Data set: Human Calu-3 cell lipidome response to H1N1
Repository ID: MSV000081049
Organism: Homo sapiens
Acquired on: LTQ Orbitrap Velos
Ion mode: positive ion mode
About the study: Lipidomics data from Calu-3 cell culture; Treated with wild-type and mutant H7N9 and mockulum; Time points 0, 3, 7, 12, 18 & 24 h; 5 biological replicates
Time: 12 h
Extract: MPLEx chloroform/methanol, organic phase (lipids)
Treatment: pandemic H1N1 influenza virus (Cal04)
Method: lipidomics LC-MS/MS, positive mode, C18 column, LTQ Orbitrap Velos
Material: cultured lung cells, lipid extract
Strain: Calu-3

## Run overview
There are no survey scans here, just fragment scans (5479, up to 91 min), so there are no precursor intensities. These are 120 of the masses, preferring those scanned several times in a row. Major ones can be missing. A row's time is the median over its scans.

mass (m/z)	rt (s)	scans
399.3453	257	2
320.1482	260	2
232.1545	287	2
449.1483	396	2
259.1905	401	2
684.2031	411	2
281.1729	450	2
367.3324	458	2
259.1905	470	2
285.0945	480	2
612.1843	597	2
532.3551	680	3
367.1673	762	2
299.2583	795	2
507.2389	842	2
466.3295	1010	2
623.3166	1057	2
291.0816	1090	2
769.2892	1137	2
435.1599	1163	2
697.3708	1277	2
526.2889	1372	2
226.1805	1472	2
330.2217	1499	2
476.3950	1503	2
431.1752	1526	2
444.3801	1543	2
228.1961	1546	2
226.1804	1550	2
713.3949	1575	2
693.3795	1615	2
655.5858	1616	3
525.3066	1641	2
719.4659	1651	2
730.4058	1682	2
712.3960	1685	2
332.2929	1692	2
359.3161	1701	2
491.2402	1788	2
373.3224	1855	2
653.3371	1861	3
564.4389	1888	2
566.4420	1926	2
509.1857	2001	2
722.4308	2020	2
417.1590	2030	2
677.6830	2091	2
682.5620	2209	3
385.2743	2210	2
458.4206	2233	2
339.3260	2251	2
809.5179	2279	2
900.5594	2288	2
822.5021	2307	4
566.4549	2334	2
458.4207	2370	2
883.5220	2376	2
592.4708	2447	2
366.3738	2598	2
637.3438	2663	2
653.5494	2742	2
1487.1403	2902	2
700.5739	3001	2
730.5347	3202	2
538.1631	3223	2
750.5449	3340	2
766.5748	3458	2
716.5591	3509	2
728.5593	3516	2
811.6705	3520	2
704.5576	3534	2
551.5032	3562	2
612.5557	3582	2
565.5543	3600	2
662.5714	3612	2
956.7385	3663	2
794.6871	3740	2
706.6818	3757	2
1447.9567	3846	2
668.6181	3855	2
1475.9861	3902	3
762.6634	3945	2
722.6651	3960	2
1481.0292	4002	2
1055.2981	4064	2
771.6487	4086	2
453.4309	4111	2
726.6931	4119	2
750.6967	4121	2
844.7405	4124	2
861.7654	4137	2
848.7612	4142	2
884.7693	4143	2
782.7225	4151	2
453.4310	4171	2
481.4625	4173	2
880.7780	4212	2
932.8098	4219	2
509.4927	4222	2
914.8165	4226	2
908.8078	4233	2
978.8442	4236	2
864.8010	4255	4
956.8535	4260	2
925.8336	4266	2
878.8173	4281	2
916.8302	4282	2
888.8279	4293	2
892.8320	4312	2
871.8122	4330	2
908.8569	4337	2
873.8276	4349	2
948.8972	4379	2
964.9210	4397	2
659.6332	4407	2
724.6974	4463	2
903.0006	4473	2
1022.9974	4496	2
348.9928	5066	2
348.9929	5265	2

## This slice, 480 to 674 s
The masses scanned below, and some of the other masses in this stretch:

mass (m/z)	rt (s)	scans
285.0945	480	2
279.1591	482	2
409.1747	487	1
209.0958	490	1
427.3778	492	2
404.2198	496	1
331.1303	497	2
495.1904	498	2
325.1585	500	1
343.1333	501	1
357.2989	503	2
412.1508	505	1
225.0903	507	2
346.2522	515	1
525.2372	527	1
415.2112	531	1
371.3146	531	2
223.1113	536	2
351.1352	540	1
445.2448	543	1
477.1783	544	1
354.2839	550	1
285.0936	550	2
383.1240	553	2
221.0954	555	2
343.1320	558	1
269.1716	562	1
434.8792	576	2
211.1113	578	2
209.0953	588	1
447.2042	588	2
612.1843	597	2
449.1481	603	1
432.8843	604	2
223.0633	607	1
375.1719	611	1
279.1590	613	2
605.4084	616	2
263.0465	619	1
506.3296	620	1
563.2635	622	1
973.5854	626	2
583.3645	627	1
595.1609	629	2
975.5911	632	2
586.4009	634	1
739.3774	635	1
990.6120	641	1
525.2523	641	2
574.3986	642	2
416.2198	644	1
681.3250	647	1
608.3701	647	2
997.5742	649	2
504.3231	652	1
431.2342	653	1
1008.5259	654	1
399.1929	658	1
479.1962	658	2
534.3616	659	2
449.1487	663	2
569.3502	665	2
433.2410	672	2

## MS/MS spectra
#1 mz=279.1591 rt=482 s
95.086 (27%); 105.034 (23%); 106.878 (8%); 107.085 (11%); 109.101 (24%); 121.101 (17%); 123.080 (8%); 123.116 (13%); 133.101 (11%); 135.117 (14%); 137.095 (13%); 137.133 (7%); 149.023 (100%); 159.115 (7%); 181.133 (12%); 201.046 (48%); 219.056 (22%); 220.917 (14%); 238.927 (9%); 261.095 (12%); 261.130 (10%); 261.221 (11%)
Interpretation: Precursor loses C6H10O4 to 133.101. Likely formula C16H22O4 ([M+H]+, ion C16H23O4+). Likely class: Benzene and substituted derivatives.

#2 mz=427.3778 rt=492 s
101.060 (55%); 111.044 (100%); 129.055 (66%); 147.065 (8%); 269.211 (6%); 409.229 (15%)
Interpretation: Likely formula C26H50O4 ([M+H]+, ion C26H51O4+). Likely class: Fatty Acyls.
Chance of each structure for C26H50O4 [M+H]+:
0.21 bis(8-methylnonyl) hexanedioate, CC(C)CCCCCCCOC(=O)CCCCC(=O)OCCCCCCCC(C)C
0.08 didecyl hexanedioate, CCCCCCCCCCOC(=O)CCCCC(=O)OCCCCCCCCCC
0.03 bis(5-methyl-2-propan-2-ylhexyl) hexanedioate, CC(C)CCC(COC(=O)CCCCC(=O)OCC(CCC(C)C)C(C)C)C(C)C
0.68 none of these

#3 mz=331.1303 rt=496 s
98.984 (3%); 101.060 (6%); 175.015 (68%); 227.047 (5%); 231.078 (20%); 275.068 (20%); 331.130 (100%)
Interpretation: Precursor loses C4H8 to 275.068. Fragments: 275.068 C11H16O6P+, 231.078 C10H16O4P+, 227.047 C10H12O4P+, 175.015 C6H8O4P+, 101.060 C5H9O2+, 98.984 H4O4P+. Best ion formula, uncertain: C15H24O6P+.
Chance of each structure for C15H23O6P [M+H]+:
0.15 CCCCOP(=O)(OCC1(CO)COC1)Oc1ccccc1 (in silico)
0.85 none of these

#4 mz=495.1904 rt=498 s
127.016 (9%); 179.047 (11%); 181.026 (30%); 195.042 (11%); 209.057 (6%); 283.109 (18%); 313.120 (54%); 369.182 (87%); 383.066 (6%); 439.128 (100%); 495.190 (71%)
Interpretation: Precursor loses C4H8 to 439.128. Tentative formulas, best first: C21H37O9P2+ 0.54. The first would be C21H36O9P2 as [M+H]+. Assuming C21H37O9P2+: assigned product ions: 439.128 C17H29O9P2+, 369.182 C19H30O5P+.

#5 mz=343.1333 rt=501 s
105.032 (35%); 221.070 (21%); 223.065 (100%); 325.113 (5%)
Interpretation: No annotation.

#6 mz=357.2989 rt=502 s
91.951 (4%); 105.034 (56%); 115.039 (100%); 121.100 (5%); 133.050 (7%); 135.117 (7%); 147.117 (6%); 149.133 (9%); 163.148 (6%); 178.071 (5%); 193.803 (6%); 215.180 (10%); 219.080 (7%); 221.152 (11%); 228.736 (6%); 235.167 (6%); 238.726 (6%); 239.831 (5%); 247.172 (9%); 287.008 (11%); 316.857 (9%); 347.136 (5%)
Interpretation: Likely formula C21H40O4 ([M+H]+, ion C21H41O4+). Likely class: Fatty Acyls. A better scan would help confirm this.

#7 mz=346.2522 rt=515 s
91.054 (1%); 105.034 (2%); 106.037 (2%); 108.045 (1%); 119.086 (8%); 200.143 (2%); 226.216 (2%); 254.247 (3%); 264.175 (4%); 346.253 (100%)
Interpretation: By mass alone: 119.086 C9H11+, 108.045 C6H6NO+, 91.054 C7H7+. Tentative formulas, best first: C17H36N3O2S+ 0.15.

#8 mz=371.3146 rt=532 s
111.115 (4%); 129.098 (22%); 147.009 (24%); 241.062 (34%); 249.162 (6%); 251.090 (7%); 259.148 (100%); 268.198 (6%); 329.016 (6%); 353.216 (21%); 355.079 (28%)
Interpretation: The ion is C22H43O4+. A better scan would help confirm this. Much of the strong signal is not assigned to this ion.

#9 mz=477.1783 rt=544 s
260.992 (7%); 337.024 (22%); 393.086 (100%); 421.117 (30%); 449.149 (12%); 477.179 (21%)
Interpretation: Precursor loses C2H4 to 449.149, C4H8 to 421.117. Tentative formulas, best first: C21H33O10S+ 0.65. The first would be C21H32O10S as [M+H]+.

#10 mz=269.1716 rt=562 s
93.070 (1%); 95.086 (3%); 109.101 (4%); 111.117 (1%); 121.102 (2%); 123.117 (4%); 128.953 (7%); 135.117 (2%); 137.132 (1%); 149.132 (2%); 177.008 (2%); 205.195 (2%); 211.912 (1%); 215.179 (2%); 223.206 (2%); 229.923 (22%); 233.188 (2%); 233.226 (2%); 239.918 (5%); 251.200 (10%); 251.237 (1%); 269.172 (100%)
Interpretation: By mass alone: 111.117 C8H15+.

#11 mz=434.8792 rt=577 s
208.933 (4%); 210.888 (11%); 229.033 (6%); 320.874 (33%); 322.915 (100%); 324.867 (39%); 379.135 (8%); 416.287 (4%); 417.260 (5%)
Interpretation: Likely inorganic or metal-containing ion. A better scan would help confirm this.

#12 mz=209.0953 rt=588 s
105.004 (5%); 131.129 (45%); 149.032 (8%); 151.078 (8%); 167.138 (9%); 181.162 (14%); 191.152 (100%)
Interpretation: Best ion formula, uncertain: C15H13O+. A better scan would help confirm this. Much of the strong signal is not assigned to this ion.

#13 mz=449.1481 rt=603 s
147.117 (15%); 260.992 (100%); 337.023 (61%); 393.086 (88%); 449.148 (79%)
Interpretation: Precursor loses C4H8 to 393.086. By mass alone: 147.117 C11H15+. Tentative formulas, best first: C21H26N2O7P+ 0.24.

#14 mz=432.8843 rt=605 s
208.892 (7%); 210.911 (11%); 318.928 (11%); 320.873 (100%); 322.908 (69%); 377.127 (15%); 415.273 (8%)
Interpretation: Likely inorganic or metal-containing ion.

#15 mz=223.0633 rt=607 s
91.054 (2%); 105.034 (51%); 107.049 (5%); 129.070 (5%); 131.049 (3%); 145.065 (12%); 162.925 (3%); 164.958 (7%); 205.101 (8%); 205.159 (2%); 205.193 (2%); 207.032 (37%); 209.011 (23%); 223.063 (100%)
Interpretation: Likely siloxane background ion. A better scan would help confirm this.

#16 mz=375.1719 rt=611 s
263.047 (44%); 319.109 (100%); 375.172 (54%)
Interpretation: Precursor loses C4H8 to 319.109. Assigned product ions: 319.109 C17H20O4P+, 263.047 C13H12O4P+. Best ion formula, uncertain: C21H28O4P+.

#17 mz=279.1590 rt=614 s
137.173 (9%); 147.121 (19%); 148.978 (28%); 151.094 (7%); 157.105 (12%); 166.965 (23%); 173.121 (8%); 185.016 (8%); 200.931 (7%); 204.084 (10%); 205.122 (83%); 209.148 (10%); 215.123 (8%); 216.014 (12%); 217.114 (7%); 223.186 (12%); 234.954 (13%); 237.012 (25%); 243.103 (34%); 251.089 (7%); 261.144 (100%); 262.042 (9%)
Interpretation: Best ion formula, uncertain: C16H23O4+. Much of the strong signal is not assigned to this ion.

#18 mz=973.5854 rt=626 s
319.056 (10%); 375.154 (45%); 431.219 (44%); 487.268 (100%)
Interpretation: Best ion formula, uncertain: C58H87O8P2+. A better scan would help confirm this.

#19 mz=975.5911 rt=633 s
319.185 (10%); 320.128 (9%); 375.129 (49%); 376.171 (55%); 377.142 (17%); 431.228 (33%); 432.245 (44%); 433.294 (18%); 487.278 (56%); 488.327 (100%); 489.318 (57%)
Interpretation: Best ion formula, uncertain: C58H87O8P2+. The selected precursor is its M+2 isotope peak.

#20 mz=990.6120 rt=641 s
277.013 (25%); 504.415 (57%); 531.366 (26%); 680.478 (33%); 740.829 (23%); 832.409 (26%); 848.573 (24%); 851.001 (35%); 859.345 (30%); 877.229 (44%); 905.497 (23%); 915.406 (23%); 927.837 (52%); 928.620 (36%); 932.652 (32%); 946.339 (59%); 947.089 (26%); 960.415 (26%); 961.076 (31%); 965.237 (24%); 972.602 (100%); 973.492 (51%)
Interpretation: Precursor loses H2O to 972.602. Best ion formula, uncertain: C58H90NO8P2+. Another ion of the same compound would help confirm this.

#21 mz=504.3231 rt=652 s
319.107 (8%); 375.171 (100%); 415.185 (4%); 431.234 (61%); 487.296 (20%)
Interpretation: Precursor loses NH3 to 487.296. Likely formula C29H43O4P ([M+NH4]+, ion C29H47NO4P+).
Chance of each structure for C29H43O4P [M+NH4]+:
0.36 CC(C)(C)c1cc2c(c(C(C)(C)C)c1)OP(=O)(O)Oc1c(cc(C(C)(C)C)cc1C(C)(C)C)C2
0.64 none of these

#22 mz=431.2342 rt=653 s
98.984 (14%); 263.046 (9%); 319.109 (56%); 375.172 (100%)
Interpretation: Precursor loses C4H8 to 375.172. Tentative formulas, best first: C25H36O4P+ 0.32.

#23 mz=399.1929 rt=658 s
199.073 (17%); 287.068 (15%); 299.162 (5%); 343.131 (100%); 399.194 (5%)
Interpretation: Precursor loses C4H8 to 343.131. Tentative formulas, best first: C20H32O6P+ 0.48.

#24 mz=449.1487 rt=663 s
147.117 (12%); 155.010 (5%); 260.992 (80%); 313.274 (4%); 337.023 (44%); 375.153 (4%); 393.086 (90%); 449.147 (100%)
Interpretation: Precursor loses C4H8 to 393.086. By mass alone: 147.117 C11H15+.

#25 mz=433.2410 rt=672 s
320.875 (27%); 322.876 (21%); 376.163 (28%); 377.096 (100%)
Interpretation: Best ion formula, uncertain: C28H34ClN2+. Much of the strong signal is not assigned to this ion.

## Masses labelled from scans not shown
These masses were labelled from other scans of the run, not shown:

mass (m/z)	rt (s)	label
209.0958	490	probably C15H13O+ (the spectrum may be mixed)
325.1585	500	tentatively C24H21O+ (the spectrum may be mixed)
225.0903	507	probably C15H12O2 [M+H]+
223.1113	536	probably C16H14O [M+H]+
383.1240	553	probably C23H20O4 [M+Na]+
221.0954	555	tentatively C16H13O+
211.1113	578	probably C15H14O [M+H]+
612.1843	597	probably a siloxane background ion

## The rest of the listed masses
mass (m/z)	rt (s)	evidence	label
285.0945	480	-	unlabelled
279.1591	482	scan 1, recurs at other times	probably C16H22O4 [M+H]+ (perhaps background, or a peak's tail)
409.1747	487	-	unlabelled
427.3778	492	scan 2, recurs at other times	probably C26H50O4 [M+H]+ (perhaps background, or a peak's tail)
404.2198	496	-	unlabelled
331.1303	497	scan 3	tentatively C15H24O6P+
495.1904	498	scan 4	unlabelled
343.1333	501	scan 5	unlabelled
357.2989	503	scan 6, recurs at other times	probably C21H40O4 [M+H]+ (perhaps background, or a peak's tail)
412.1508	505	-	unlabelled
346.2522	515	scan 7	unlabelled
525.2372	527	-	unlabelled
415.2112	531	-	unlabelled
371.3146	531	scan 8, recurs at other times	probably C22H43O4+ (the spectrum may be mixed) (perhaps background, or a peak's tail)
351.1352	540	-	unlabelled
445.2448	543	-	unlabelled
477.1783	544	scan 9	unlabelled
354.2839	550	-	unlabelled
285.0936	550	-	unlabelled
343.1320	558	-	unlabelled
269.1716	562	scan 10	unlabelled
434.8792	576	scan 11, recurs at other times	probably an inorganic or metal-containing ion (perhaps background, or a peak's tail)
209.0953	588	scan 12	tentatively C15H13O+ (the spectrum may be mixed)
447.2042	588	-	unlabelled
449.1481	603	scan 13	unlabelled
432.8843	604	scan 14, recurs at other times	probably an inorganic or metal-containing ion (perhaps background, or a peak's tail)
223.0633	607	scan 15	probably a siloxane background ion
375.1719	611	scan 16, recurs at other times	tentatively C21H28O4P+ (perhaps background, or a peak's tail)
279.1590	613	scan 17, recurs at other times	tentatively C16H23O4+ (the spectrum may be mixed) (perhaps background, or a peak's tail)
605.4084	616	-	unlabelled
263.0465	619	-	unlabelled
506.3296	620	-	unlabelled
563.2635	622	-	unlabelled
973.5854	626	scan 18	tentatively C58H87O8P2+
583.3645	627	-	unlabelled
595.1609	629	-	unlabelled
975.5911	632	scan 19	perhaps an isotope peak of C58H87O8P2+
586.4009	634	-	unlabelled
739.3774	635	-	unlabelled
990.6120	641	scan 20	tentatively C58H90NO8P2+
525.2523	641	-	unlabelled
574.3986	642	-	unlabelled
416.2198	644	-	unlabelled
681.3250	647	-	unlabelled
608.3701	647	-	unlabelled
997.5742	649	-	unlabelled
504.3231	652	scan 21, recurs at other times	probably C29H43O4P [M+NH4]+ (perhaps background, or a peak's tail)
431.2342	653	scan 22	unlabelled
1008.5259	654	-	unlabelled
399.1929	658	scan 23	unlabelled
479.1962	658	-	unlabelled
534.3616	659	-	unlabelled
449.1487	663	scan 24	unlabelled
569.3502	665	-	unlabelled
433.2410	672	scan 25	tentatively C28H34ClN2+ (the spectrum may be mixed)